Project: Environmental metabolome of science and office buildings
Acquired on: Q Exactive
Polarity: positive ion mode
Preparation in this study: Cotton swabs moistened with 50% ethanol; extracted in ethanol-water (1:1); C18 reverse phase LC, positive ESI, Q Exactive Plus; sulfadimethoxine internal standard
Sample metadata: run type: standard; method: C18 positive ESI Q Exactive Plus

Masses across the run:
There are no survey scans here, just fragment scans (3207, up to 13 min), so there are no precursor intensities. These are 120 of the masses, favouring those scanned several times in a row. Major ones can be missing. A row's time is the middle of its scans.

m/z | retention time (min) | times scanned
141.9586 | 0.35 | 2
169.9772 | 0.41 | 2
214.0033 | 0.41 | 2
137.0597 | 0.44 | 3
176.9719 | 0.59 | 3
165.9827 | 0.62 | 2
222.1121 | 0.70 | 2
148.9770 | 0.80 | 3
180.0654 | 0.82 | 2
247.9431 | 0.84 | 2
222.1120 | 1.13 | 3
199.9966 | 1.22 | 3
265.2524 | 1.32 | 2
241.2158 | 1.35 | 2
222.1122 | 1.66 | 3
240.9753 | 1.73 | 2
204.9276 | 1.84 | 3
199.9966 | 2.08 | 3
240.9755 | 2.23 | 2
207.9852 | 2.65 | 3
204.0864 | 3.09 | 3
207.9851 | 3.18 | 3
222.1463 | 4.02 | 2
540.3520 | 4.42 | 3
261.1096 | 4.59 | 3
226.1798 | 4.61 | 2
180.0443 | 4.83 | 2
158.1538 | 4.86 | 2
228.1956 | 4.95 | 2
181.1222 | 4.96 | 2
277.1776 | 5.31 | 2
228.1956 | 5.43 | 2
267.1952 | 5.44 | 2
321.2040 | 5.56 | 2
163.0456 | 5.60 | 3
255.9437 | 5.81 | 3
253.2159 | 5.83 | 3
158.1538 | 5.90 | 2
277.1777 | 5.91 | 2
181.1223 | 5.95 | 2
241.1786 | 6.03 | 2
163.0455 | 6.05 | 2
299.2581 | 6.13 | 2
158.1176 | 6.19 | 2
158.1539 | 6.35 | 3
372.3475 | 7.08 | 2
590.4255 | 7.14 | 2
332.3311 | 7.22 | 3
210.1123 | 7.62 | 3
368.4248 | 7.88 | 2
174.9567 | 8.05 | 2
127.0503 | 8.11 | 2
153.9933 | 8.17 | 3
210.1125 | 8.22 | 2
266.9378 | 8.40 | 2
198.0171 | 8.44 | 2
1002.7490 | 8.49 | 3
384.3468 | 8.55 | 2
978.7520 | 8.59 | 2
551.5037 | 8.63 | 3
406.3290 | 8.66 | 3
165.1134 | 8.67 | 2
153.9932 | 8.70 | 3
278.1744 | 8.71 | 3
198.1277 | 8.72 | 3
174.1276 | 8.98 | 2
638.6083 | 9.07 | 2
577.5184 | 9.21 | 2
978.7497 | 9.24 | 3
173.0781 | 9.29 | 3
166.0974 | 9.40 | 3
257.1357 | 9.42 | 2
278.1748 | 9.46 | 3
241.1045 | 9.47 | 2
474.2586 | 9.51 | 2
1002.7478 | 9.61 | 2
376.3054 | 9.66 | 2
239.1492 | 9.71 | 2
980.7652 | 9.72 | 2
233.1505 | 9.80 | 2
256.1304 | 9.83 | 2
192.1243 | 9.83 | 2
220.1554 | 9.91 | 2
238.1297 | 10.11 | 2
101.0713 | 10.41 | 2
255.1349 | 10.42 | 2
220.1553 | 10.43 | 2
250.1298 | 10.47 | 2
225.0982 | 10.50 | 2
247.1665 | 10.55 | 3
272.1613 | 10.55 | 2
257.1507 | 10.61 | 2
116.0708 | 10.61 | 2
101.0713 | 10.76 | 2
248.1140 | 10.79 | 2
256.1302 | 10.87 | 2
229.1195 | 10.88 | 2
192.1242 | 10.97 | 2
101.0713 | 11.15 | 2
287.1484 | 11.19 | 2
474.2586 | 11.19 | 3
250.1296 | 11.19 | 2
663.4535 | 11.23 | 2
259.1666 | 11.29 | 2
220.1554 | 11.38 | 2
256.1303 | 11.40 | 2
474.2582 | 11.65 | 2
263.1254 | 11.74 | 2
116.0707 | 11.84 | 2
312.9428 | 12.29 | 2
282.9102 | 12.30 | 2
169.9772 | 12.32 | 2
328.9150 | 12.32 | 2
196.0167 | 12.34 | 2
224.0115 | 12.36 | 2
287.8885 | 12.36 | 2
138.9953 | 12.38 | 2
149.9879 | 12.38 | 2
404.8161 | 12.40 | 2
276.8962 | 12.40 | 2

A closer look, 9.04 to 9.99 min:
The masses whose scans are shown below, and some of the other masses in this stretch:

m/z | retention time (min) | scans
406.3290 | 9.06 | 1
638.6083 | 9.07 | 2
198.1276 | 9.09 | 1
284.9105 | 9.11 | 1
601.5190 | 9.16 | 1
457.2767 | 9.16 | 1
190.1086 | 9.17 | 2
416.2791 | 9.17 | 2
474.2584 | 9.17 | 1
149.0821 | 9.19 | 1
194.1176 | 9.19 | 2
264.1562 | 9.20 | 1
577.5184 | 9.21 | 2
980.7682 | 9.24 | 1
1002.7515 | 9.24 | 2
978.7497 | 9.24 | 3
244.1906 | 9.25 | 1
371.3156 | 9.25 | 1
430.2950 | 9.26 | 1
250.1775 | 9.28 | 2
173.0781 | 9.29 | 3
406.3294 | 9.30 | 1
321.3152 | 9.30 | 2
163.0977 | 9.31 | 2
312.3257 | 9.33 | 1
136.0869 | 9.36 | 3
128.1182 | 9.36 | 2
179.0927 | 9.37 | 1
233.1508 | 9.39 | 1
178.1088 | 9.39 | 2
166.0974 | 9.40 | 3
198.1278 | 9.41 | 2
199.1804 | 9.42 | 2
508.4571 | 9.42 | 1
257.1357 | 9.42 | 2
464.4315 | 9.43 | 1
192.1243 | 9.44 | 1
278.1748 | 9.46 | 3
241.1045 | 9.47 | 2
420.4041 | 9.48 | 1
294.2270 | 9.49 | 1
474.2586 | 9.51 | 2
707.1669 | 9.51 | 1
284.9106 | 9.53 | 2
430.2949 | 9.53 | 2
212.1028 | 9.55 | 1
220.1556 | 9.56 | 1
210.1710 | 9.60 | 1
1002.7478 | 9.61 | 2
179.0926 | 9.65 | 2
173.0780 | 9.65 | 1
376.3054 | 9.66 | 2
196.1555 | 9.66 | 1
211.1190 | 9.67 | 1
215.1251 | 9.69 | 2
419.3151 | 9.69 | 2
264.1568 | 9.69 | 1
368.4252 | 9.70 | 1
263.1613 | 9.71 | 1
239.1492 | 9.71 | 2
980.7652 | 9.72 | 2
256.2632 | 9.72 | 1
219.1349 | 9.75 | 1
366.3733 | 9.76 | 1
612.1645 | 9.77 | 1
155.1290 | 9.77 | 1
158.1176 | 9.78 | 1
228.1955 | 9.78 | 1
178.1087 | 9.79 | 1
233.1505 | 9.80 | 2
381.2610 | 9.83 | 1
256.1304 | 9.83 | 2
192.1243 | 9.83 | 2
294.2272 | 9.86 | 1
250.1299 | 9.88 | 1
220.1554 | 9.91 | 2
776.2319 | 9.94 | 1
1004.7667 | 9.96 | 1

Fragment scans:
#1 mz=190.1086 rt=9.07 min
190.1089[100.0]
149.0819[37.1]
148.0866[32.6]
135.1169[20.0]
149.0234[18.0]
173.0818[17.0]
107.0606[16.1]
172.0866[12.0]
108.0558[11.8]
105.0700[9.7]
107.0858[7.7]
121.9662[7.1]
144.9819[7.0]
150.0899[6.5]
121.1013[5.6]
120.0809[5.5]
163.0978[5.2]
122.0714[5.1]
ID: Composition C9H12N5+; not identified further. (p = 0.99).
Fragment ions:
  190.1089 C9H12N5+ precursor
  173.0818 C9H9N4+
  163.0978 C8H11N4+
  150.0899 C7H10N4+•
  149.0819 C7H9N4+
  148.0866 C8H10N3+
  122.0714 C6H8N3+
  108.0558 C5H6N3+
  107.0606 C6H7N2+

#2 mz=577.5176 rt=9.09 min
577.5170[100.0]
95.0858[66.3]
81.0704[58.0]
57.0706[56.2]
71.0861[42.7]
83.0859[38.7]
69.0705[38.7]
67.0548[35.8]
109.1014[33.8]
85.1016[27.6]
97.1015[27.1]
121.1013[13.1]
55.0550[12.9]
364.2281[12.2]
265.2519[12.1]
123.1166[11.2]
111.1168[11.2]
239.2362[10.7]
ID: Tentative composition C37H69O4+.
Fragment ions:
  577.5170 C37H69O4+ precursor
  123.1166 C9H15+
  121.1013 C9H13+
  111.1168 C8H15+
  109.1014 C8H13+
  97.1015 C7H13+
  95.0858 C7H11+
  85.1016 C6H13+
  83.0859 C6H11+
  81.0704 C6H9+
  71.0861 C5H11+
  69.0705 C5H9+
  67.0548 C5H7+
  57.0706 C4H9+
  55.0550 C4H7+

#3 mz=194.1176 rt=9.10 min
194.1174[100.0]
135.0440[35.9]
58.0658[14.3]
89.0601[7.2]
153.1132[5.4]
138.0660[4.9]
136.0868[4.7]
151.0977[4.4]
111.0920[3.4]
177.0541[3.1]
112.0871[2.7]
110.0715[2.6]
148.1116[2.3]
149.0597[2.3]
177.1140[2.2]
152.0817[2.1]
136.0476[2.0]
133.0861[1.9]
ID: Composition C11H16NO2+; not identified further. (p = 1.00).
Structure candidates for C11H16NO2 [M]+, most likely first:
  (4-carboxyphenyl)methyl-trimethylazanium, C[N+](C)(C)Cc1ccc(C(=O)O)cc1: 41%
  none of these: 59%
Fragment ions:
  194.1174 C11H16NO2+ precursor
  149.0597 C9H9O2+
  148.1116 C10H14N+
  135.0440 C8H7O2+
  58.0658 C3H8N+

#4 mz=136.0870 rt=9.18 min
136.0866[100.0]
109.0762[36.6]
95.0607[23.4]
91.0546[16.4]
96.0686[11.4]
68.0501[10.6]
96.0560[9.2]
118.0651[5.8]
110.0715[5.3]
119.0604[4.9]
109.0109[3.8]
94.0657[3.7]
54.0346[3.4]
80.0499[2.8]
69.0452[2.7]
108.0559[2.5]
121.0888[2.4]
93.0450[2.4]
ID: Composition C7H10N3+; not identified further. (p = 1.00).
Fragment ions:
  136.0866 C7H10N3+ precursor
  119.0604 C7H7N2+
  110.0715 C5H8N3+
  109.0762 C6H9N2+
  108.0559 C5H6N3+
  96.0560 C4H6N3+
  95.0607 C5H7N2+
  94.0657 C6H8N+
  93.0450 C5H5N2+
  80.0499 C5H6N+
  69.0452 C3H5N2+
  68.0501 C4H6N+
  54.0346 C3H4N+

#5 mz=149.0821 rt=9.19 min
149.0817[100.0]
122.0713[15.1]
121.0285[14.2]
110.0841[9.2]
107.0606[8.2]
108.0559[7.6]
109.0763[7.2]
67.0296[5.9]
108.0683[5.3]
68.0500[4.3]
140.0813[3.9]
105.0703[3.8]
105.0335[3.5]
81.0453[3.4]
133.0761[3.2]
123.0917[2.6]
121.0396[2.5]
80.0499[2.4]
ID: Composition C7H9N4+; not identified further. (p = 0.97).
Fragment ions:
  149.0817 C7H9N4+ precursor
  122.0713 C6H8N3+
  109.0763 C6H9N2+
  108.0683 C6H8N2+•
  108.0559 C5H6N3+
  107.0606 C6H7N2+
  81.0453 C4H5N2+
  80.0499 C5H6N+
  68.0500 C4H6N+
  67.0296 C3H3N2+

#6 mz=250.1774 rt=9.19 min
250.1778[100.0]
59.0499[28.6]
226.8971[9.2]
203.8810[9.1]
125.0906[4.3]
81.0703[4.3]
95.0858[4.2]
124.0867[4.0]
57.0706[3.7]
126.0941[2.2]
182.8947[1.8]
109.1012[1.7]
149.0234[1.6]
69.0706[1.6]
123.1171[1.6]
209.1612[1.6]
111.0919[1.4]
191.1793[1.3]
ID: Composition C13H25NNaO2+; not identified further. Another ion of the same compound would help confirm this. (p = 0.95).
Fragment ions:
  250.1778 C13H25NNaO2+ precursor
  123.1171 C9H15+
  109.1012 C8H13+
  95.0858 C7H11+
  81.0703 C6H9+
  69.0706 C5H9+
  59.0499 C3H7O+
  57.0706 C4H9+

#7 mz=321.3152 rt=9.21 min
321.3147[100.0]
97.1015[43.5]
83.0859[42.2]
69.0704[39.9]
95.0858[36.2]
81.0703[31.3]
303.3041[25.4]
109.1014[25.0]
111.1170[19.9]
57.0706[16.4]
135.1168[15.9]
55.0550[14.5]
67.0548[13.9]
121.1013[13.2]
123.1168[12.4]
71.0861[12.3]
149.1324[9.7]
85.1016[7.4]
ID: Composition C22H41O+; not identified further. (p = 1.00). Class: Fatty Acyls.
Fragment ions:
  321.3147 C22H41O+ precursor
  303.3041 C22H39+
  149.1324 C11H17+
  135.1168 C10H15+
  123.1168 C9H15+
  121.1013 C9H13+
  111.1170 C8H15+
  109.1014 C8H13+
  97.1015 C7H13+
  95.0858 C7H11+
  85.1016 C6H13+
  83.0859 C6H11+
  81.0703 C6H9+
  71.0861 C5H11+
  69.0704 C5H9+
  67.0548 C5H7+
  57.0706 C4H9+
  55.0550 C4H7+

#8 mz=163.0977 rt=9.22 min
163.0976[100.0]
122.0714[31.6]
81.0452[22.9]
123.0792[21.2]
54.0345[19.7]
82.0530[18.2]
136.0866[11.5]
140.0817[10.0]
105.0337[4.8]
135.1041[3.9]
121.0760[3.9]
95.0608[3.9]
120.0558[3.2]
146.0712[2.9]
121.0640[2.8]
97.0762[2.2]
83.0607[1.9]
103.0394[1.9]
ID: Composition C8H11N4+; not identified further. (p = 1.00).
Fragment ions:
  163.0976 C8H11N4+ precursor
  146.0712 C8H8N3+
  136.0866 C7H10N3+
  123.0792 C6H9N3+•
  122.0714 C6H8N3+
  121.0760 C7H9N2+
  120.0558 C6H6N3+
  97.0762 C5H9N2+
  95.0608 C5H7N2+
  83.0607 C4H7N2+
  81.0452 C4H5N2+
  54.0345 C3H4N+

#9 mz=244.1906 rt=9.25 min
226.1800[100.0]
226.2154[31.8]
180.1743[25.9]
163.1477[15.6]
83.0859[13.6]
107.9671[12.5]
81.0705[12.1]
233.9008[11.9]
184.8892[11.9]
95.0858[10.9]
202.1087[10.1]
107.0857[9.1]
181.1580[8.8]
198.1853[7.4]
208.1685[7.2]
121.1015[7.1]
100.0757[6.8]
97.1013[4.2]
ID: C13H26NO3+; most likely C13H25NO3 as [M+H]+. No structure assigned. (p = 0.93).
Structure candidates for C13H25NO3 [M+H]+, most likely first:
  13-amino-13-oxotridecanoic acid, NC(=O)CCCCCCCCCCCC(=O)O (in silico): 21%
  none of these: 79%
Fragment ions:
  226.1800 C13H24NO2+
  198.1853 C12H24NO+
  181.1580 C12H21O+
  180.1743 C12H22N+
  163.1477 C12H19+
  121.1015 C9H13+
  107.0857 C8H11+
  100.0757 C5H10NO+
  97.1013 C7H13+
  95.0858 C7H11+
  83.0859 C6H11+
  81.0705 C6H9+

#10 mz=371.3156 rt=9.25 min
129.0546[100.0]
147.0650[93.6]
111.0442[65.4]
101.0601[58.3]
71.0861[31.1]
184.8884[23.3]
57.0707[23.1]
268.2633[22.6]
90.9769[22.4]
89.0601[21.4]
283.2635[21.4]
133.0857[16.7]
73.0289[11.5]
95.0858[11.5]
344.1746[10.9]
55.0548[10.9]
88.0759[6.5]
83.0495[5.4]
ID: [M+H]+ of C22H42O4. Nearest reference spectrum Di(2-ethylhexyl) adipate, CCCCC(CC)COC(=O)CCCCC(=O)OCC(CC)CCCC; the fit is partial, so an isomer is as likely.
Fragment ions:
  147.0650 C6H11O4+
  129.0546 C6H9O3+
  111.0442 C6H7O2+
  101.0601 C5H9O2+
  83.0495 C5H7O+
  71.0861 C5H11+
  57.0707 C4H9+
  55.0548 C4H7+

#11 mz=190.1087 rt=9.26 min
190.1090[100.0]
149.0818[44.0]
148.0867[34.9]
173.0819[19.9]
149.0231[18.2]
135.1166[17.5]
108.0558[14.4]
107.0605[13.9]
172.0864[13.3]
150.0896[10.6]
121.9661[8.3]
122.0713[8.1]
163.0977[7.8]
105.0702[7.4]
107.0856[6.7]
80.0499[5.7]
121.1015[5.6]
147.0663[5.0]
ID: Composition C9H12N5+; not identified further. (p = 0.99).
Fragment ions:
  190.1090 C9H12N5+ precursor
  173.0819 C9H9N4+
  163.0977 C8H11N4+
  150.0896 C7H10N4+•
  149.0818 C7H9N4+
  148.0867 C8H10N3+
  147.0663 C7H7N4+
  122.0713 C6H8N3+
  108.0558 C5H6N3+
  107.0605 C6H7N2+
  80.0499 C5H6N+

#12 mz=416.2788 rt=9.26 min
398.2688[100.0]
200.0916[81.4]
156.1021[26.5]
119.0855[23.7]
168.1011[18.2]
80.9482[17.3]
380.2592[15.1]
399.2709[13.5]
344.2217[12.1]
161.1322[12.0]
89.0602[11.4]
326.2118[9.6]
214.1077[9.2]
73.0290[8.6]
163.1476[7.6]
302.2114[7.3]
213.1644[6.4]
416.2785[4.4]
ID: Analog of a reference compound (CCC(C)c1c(O)c(C(=O)C2C3C(C)CC(C)CC3C=CC2C2(C)OC2C)c(O)n1C); mass difference -14.0157, -CH2. Ion C25H38NO4+, neutral C25H37NO4. Most simply one CH2 fewer (demethylated form or lower homolog), position undetermined. Treat the relationship as a lead only.
Fragment ions:
  416.2785 C25H38NO4+ precursor
  398.2688 C25H36NO3+
  380.2592 C25H34NO2+
  344.2217 C21H30NO3+
  326.2118 C21H28NO2+
  302.2114 C19H28NO2+
  214.1077 C10H16NO4+
  213.1644 C16H21+
  200.0916 C9H14NO4+
  163.1476 C12H19+
  161.1322 C12H17+
  156.1021 C8H14NO2+
  119.0855 C9H11+

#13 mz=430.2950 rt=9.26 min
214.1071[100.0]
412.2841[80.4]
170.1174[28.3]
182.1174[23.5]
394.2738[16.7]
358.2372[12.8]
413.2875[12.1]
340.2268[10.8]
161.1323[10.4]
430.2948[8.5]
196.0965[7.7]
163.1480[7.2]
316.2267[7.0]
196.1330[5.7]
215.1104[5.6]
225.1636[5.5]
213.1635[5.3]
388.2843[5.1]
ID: Level 2: C26H39NO4 | [M+H]+ | CCC(C)c1c(O)c(C(=O)C2C3C(C)CC(C)CC3C=CC2C2(C)OC2C)c(O)n1C A positional isomer or stereoisomer could give the same spectrum.
Fragment ions:
  430.2948 C26H40NO4+ precursor
  412.2841 C26H38NO3+
  394.2738 C26H36NO2+
  388.2843 C24H38NO3+
  358.2372 C22H32NO3+ (*C1C=CC2CC(C)CC(C)C2C1C(=O)c1c(O)c(C(C)CC)n(C)c1O)
  340.2268 C22H30NO2+
  316.2267 C20H30NO2+
  225.1636 C17H21+
  214.1071 C10H16NO4+
  213.1635 C16H21+
  196.1330 C11H18NO2+
  196.0965 C10H14NO3+ (*C(=O)c1c(O)c(C(C)CC)n(C)c1O)
  182.1174 C10H16NO2+
  170.1174 C9H16NO2+ (*c1c(O)c(C(C)CC)n(C)c1O)
  163.1480 C12H19+
  161.1323 C12H17+

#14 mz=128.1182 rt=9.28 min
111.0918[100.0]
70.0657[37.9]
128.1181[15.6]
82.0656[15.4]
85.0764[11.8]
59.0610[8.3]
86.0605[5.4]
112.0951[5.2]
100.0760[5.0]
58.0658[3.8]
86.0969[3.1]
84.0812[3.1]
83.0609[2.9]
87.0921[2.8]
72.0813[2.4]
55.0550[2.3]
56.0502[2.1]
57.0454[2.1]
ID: Composition C6H14N3+; not identified further. (p = 1.00).
Structure candidates for C6H13N3 [M+H]+, most likely first:
  2-(2-methyl-4,5-dihydroimidazol-1-yl)ethanamine, CC1=NCCN1CCN: 10%
  none of these: 90%
Fragment ions:
  128.1181 C6H14N3+ precursor
  111.0918 C6H11N2+
  85.0764 C4H9N2+
  82.0656 C5H8N+
  70.0657 C4H8N+
  59.0610 C2H7N2+

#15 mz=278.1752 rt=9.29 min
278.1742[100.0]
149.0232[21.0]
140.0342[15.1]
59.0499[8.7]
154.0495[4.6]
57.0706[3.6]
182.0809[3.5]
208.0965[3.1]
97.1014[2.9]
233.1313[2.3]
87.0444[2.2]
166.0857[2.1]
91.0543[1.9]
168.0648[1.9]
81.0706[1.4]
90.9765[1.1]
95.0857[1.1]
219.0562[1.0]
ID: C16H24NO3+; most likely C16H23NO3 as [M+H]+. No structure assigned. (p = 0.92).
Structure candidates for C16H23NO3 [M+H]+, most likely first:
  Hypocrellutin A, CC1CC(C)C2c3c(ccn(O)c3=O)OC(C)(C1)C2C: 7%
  CC1CC(C)C2c3c(ccn(O)c3=O)OC(C)C2(C)C1: 6%
  Cordypyridone B, C=CC1(C)CC(C)CC(C)C1c1c(O)ccn(O)c1=O: 4%
  none of these: 83%
Fragment ions:
  278.1742 C16H24NO3+ precursor
  208.0965 C11H14NO3+
  182.0809 C9H12NO3+
  168.0648 C8H10NO3+
  166.0857 C9H12NO2+
  154.0495 C7H8NO3+
  149.0232 C8H5O3+
  140.0342 C6H6NO3+
  97.1014 C7H13+
  95.0857 C7H11+
  91.0543 C7H7+
  87.0444 C4H7O2+
  81.0706 C6H9+
  59.0499 C3H7O+
  57.0706 C4H9+

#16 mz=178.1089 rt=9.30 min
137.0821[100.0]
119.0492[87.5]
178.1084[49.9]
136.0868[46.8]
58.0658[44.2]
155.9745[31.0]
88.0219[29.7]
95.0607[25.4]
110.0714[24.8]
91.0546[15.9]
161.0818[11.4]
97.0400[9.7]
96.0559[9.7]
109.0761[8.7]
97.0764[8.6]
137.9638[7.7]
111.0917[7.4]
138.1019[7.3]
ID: Composition C8H12N5+; not identified further. (p = 0.93).
Fragment ions:
  178.1084 C8H12N5+ precursor
  161.0818 C8H9N4+
  138.1019 C7H12N3+
  137.0821 C6H9N4+
  136.0868 C7H10N3+
  111.0917 C6H11N2+
  110.0714 C5H8N3+
  109.0761 C6H9N2+
  97.0764 C5H9N2+
  96.0559 C4H6N3+
  95.0607 C5H7N2+
  58.0658 C3H8N+

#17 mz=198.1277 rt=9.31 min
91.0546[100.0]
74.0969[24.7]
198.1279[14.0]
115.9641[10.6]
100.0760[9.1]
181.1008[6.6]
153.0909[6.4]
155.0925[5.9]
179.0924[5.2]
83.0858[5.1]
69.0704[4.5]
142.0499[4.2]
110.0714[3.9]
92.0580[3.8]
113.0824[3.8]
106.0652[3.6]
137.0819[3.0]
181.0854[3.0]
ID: Composition C14H16N+; not identified further. (p = 1.00).
Fragment ions:
  198.1279 C14H16N+ precursor
  181.1008 C14H13+
  91.0546 C7H7+
  83.0858 C6H11+
  69.0704 C5H9+

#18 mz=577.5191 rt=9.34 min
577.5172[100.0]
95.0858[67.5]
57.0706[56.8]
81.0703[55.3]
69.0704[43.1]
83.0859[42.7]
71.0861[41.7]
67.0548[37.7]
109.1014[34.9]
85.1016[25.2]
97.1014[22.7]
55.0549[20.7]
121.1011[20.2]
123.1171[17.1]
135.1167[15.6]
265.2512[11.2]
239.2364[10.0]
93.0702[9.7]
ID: Tentative composition C37H69O4+.
Fragment ions:
  577.5172 C37H69O4+ precursor
  239.2364 C16H31O+
  135.1167 C10H15+
  123.1171 C9H15+
  121.1011 C9H13+
  109.1014 C8H13+
  97.1014 C7H13+
  95.0858 C7H11+
  93.0702 C7H9+
  85.1016 C6H13+
  83.0859 C6H11+
  81.0703 C6H9+
  71.0861 C5H11+
  69.0704 C5H9+
  67.0548 C5H7+
  57.0706 C4H9+
  55.0549 C4H7+

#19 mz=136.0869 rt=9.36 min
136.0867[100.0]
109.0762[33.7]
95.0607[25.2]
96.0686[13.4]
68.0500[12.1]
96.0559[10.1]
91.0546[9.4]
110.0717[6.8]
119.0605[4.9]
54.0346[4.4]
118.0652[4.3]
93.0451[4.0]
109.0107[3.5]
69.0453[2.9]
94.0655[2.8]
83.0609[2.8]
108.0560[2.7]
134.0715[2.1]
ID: Composition C7H10N3+; not identified further. (p = 1.00).
Fragment ions:
  136.0867 C7H10N3+ precursor
  119.0605 C7H7N2+
  110.0717 C5H8N3+
  109.0762 C6H9N2+
  108.0560 C5H6N3+
  96.0559 C4H6N3+
  95.0607 C5H7N2+
  94.0655 C6H8N+
  93.0451 C5H5N2+
  83.0609 C4H7N2+
  69.0453 C3H5N2+
  68.0500 C4H6N+
  54.0346 C3H4N+

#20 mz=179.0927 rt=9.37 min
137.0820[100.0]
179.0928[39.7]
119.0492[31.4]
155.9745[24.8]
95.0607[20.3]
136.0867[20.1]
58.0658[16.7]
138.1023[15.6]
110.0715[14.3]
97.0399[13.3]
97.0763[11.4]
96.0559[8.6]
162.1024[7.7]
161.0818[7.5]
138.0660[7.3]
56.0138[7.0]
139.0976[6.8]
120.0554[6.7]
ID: Composition C8H11N4O+; not identified further. (p = 0.99).
Fragment ions:
  179.0928 C8H11N4O+ precursor
  161.0818 C8H9N4+
  138.0660 C6H8N3O+
  137.0820 C6H9N4+
  136.0867 C7H10N3+
  110.0715 C5H8N3+
  97.0763 C5H9N2+
  97.0399 C4H5N2O+
  96.0559 C4H6N3+
  95.0607 C5H7N2+
  58.0658 C3H8N+
  56.0138 C2H2NO+

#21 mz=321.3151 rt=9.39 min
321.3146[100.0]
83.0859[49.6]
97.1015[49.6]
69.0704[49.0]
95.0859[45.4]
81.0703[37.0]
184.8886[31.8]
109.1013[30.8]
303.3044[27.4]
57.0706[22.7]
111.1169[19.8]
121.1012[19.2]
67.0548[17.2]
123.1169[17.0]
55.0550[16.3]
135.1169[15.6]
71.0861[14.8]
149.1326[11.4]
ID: Composition C22H41O+; not identified further. (p = 1.00).
Fragment ions:
  321.3146 C22H41O+ precursor
  303.3044 C22H39+
  149.1326 C11H17+
  135.1169 C10H15+
  123.1169 C9H15+
  121.1012 C9H13+
  111.1169 C8H15+
  109.1013 C8H13+
  97.1015 C7H13+
  95.0859 C7H11+
  83.0859 C6H11+
  81.0703 C6H9+
  71.0861 C5H11+
  69.0704 C5H9+
  67.0548 C5H7+
  57.0706 C4H9+
  55.0550 C4H7+

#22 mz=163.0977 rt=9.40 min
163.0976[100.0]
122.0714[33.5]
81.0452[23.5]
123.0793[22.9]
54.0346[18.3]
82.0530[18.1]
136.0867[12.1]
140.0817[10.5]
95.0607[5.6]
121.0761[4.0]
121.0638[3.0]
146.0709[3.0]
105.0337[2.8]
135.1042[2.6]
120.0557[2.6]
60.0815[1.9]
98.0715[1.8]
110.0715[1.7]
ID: Composition C8H11N4+; not identified further. (p = 1.00).
Fragment ions:
  163.0976 C8H11N4+ precursor
  146.0709 C8H8N3+
  136.0867 C7H10N3+
  123.0793 C6H9N3+•
  122.0714 C6H8N3+
  121.0761 C7H9N2+
  120.0557 C6H6N3+
  110.0715 C5H8N3+
  98.0715 C4H8N3+
  95.0607 C5H7N2+
  81.0452 C4H5N2+
  54.0346 C3H4N+

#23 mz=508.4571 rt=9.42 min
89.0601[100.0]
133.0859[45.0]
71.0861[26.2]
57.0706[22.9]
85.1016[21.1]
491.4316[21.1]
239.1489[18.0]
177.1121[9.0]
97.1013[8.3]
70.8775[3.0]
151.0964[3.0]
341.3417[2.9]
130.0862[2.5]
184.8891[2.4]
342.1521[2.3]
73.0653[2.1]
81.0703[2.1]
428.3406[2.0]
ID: C28H62NO6+; most likely C28H58O6 as [M+NH4]+. No structure assigned. (p = 0.94).
Structure candidates for C28H58O6 [M+NH4]+, most likely first:
  2-[2-[2-[2-(2-octadecoxyethoxy)ethoxy]ethoxy]ethoxy]ethanol, CCCCCCCCCCCCCCCCCCOCCOCCOCCOCCOCCO: 48%
  none of these: 52%
Fragment ions:
  491.4316 C28H59O6+
  239.1489 C10H23O6+
  97.1013 C7H13+
  85.1016 C6H13+
  71.0861 C5H11+
  57.0706 C4H9+

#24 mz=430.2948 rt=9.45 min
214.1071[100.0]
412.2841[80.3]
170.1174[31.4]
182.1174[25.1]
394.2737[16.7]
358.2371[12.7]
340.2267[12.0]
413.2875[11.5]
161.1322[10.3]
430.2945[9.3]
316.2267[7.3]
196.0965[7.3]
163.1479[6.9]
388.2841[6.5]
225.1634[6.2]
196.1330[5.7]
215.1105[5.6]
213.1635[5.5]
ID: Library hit: CCC(C)c1c(O)c(C(=O)C2C3C(C)CC(C)CC3C=CC2C2(C)OC2C)c(O)n1C; C26H39NO4; [M+H]+.
Fragment ions:
  430.2945 C26H40NO4+ precursor
  412.2841 C26H38NO3+
  394.2737 C26H36NO2+
  388.2841 C24H38NO3+
  358.2371 C22H32NO3+ (*C1C=CC2CC(C)CC(C)C2C1C(=O)c1c(O)c(C(C)CC)n(C)c1O)
  340.2267 C22H30NO2+
  316.2267 C20H30NO2+
  225.1634 C17H21+
  214.1071 C10H16NO4+
  213.1635 C16H21+
  196.1330 C11H18NO2+
  196.0965 C10H14NO3+ (*C(=O)c1c(O)c(C(C)CC)n(C)c1O)
  182.1174 C10H16NO2+
  170.1174 C9H16NO2+ (*c1c(O)c(C(C)CC)n(C)c1O)
  163.1479 C12H19+
  161.1322 C12H17+

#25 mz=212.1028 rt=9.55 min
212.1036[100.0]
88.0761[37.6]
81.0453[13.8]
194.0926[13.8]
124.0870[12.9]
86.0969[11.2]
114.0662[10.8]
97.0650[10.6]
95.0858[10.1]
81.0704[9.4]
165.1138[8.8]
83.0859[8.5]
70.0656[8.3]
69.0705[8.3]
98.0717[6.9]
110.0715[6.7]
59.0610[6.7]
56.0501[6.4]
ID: Tentative composition C9H14N3O3+. This spectrum alone may not be enough to confirm it. (p = 0.80).
Fragment ions:
  212.1036 C9H14N3O3+ precursor
  194.0926 C9H12N3O2+
  124.0870 C6H10N3+
  114.0662 C4H8N3O+
  110.0715 C5H8N3+
  98.0717 C4H8N3+
  97.0650 C6H9O+
  95.0858 C7H11+
  88.0761 C4H10NO+
  86.0969 C5H12N+
  83.0859 C6H11+
  81.0704 C6H9+
  81.0453 C4H5N2+
  70.0656 C4H8N+
  69.0705 C5H9+
  59.0610 C2H7N2+
  56.0501 C3H6N+

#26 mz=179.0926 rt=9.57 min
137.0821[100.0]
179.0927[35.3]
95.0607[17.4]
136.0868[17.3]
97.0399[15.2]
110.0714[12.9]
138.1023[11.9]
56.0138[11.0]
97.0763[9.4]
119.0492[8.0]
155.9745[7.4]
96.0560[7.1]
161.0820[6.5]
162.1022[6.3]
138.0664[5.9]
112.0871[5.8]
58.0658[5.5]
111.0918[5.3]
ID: C8H11N4O+; most likely C8H10N4O as [M+H]+. No structure assigned. (p = 0.82).
Fragment ions:
  179.0927 C8H11N4O+ precursor
  161.0820 C8H9N4+
  138.0664 C6H8N3O+
  137.0821 C6H9N4+
  136.0868 C7H10N3+
  112.0871 C5H10N3+
  111.0918 C6H11N2+
  110.0714 C5H8N3+
  97.0763 C5H9N2+
  97.0399 C4H5N2O+
  96.0560 C4H6N3+
  95.0607 C5H7N2+
  58.0658 C3H8N+
  56.0138 C2H2NO+

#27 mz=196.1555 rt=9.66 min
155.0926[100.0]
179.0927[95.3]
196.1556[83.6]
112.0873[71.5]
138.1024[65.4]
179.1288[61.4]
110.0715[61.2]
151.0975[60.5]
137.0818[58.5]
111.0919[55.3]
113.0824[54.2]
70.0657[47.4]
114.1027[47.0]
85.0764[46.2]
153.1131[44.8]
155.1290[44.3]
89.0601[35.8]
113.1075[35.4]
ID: Tentative composition C9H18N5+. (p = 0.88).
Fragment ions:
  196.1556 C9H18N5+ precursor
  179.1288 C9H15N4+
  155.1290 C7H15N4+
  153.1131 C7H13N4+
  151.0975 C7H11N4+
  138.1024 C7H12N3+
  137.0818 C6H9N4+
  114.1027 C5H12N3+
  113.1075 C6H13N2+
  113.0824 C4H9N4+
  112.0873 C5H10N3+
  111.0919 C6H11N2+
  110.0715 C5H8N3+
  85.0764 C4H9N2+
  70.0657 C4H8N+

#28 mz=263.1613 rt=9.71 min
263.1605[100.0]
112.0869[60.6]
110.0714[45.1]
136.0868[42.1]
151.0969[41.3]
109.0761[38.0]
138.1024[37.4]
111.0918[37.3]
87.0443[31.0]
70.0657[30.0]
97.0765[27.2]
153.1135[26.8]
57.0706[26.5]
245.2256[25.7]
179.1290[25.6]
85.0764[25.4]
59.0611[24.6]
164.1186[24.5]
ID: Candidate ion formulas, none certain: C12H19N6O+, score 0.71. Assuming C12H19N6O+: assigned product ions: 179.1290 C9H15N4+, 164.1186 C9H14N3+, 153.1135 C7H13N4+, 138.1024 C7H12N3+, 136.0868 C7H10N3+, 112.0869 C5H10N3+, 111.0918 C6H11N2+, 110.0714 C5H8N3+, 109.0761 C6H9N2+, 97.0765 C5H9N2+, 85.0764 C4H9N2+, 70.0657 C4H8N+, 59.0611 C2H7N2+, 57.0706 C4H9+. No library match.

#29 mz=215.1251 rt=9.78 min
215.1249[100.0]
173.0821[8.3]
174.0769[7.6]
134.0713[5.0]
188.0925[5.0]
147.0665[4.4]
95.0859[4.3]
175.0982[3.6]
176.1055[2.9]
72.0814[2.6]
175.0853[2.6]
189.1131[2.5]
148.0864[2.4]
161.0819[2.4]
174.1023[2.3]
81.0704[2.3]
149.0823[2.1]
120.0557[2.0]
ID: Small ions: 149.0823 C7H9N4+, 134.0713 C7H8N3+, 120.0557 C6H6N3+. No formula scored well. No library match.

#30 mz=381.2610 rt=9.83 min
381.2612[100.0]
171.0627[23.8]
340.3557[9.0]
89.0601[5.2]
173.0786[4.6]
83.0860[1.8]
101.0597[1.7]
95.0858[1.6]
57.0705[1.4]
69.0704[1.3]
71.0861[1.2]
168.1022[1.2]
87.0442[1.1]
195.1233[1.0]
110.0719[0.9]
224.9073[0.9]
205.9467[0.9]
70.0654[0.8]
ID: Tentative composition C20H38NaO5+. (p = 0.67).
Fragment ions:
  381.2612 C20H38NaO5+ precursor
  195.1233 C8H19O5+
  173.0786 C6H14NaO4+
  171.0627 C6H12NaO4+
  101.0597 C5H9O2+
  95.0858 C7H11+
  87.0442 C4H7O2+
  83.0860 C6H11+
  71.0861 C5H11+
  69.0704 C5H9+
  57.0705 C4H9+

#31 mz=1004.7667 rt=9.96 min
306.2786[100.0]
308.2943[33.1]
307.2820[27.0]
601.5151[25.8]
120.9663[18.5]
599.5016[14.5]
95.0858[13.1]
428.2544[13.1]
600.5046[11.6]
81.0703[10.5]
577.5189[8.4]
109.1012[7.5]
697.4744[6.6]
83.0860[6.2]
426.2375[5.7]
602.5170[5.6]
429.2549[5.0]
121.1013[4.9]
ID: C59H107NO9P+; most likely C59H106NO9P as [M+H]+. No structure assigned. (p = 0.88).
Fragment ions:
  577.5189 C37H69O4+
  308.2943 C20H38NO+
  306.2786 C20H36NO+
  121.1013 C9H13+
  109.1012 C8H13+
  95.0858 C7H11+
  83.0860 C6H11+
  81.0703 C6H9+

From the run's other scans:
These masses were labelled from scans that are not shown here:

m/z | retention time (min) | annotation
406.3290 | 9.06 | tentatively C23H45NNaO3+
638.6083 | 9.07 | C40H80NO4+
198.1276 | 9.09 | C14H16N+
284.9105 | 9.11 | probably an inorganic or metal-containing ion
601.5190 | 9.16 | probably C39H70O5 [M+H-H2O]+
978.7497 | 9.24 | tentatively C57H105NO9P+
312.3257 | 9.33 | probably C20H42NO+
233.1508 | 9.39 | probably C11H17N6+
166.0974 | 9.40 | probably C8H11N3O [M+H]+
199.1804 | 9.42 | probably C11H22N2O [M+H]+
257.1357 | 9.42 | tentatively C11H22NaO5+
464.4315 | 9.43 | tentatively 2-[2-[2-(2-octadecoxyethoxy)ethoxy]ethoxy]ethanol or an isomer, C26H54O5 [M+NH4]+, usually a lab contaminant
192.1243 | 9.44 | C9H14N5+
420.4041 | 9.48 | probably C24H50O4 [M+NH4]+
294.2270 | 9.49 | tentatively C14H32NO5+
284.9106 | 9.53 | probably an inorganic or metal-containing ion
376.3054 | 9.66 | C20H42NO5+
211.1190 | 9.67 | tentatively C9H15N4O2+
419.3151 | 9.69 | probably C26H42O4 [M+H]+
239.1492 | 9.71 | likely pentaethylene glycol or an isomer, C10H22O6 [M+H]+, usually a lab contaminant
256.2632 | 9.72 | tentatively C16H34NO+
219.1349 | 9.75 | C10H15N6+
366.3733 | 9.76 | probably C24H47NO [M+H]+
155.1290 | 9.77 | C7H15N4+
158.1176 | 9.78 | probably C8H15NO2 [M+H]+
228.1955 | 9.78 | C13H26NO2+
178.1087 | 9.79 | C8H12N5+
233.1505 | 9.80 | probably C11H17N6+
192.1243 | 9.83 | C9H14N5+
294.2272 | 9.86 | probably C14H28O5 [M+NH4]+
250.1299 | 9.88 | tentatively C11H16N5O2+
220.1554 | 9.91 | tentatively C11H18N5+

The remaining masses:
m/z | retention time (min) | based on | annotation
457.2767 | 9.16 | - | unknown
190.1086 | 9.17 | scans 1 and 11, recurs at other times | C9H12N5+ (perhaps background, or a peak's tail)
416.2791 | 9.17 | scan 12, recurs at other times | C25H38NO4+ (perhaps background, or a peak's tail)
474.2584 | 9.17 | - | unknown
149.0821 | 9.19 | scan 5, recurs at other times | C7H9N4+ (perhaps background, or a peak's tail)
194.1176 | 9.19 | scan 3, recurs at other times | C11H16NO2+ (perhaps background, or a peak's tail)
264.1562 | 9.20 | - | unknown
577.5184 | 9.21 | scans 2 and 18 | tentatively C37H69O4+
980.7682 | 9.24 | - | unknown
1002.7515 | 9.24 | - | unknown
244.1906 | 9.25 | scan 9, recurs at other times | probably C13H25NO3 [M+H]+ (perhaps background, or a peak's tail)
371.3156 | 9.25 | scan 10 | tentatively Di(2-ethylhexyl) adipate or an isomer, C22H42O4 [M+H]+, usually a lab contaminant
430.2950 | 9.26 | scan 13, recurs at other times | putatively CCC(C)c1c(O)c(C(=O)C2C3C(C)CC(C)CC3C=CC2C2(C)OC2C)c(O)n1C, C26H39NO4 [M+H]+ (perhaps background, or a peak's tail)
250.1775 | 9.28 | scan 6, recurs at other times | probably C13H25NNaO2+ (perhaps background, or a peak's tail)
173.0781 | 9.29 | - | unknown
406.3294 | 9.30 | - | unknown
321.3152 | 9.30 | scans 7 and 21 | C22H41O+
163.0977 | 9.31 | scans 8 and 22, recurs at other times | C8H11N4+ (perhaps background, or a peak's tail)
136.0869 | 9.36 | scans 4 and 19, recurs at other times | C7H10N3+ (perhaps background, or a peak's tail)
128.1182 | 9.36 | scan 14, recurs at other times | C6H14N3+ (perhaps background, or a peak's tail)
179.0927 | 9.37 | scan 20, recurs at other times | C8H11N4O+ (perhaps background, or a peak's tail)
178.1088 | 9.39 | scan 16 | C8H12N5+
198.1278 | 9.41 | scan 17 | C14H16N+
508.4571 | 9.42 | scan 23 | probably C28H58O6 [M+NH4]+
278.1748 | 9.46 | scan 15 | probably C16H23NO3 [M+H]+
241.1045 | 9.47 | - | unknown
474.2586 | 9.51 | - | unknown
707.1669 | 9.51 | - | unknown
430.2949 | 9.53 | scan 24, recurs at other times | putatively CCC(C)c1c(O)c(C(=O)C2C3C(C)CC(C)CC3C=CC2C2(C)OC2C)c(O)n1C, C26H39NO4 [M+H]+ (perhaps background, or a peak's tail)
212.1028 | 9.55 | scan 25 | tentatively C9H14N3O3+
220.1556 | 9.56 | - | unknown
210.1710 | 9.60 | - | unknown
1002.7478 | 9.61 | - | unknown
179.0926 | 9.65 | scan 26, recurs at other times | probably C8H10N4O [M+H]+ (perhaps background, or a peak's tail)
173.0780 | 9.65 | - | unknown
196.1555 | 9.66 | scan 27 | tentatively C9H18N5+
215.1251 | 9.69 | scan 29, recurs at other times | unknown (perhaps background, or a peak's tail)
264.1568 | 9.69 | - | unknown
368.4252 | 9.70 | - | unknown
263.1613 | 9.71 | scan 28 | unknown
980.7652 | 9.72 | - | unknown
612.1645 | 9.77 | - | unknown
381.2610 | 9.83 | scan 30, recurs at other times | tentatively C20H38NaO5+ (perhaps background, or a peak's tail)
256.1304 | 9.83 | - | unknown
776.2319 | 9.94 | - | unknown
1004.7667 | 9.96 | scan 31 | probably C59H106NO9P [M+H]+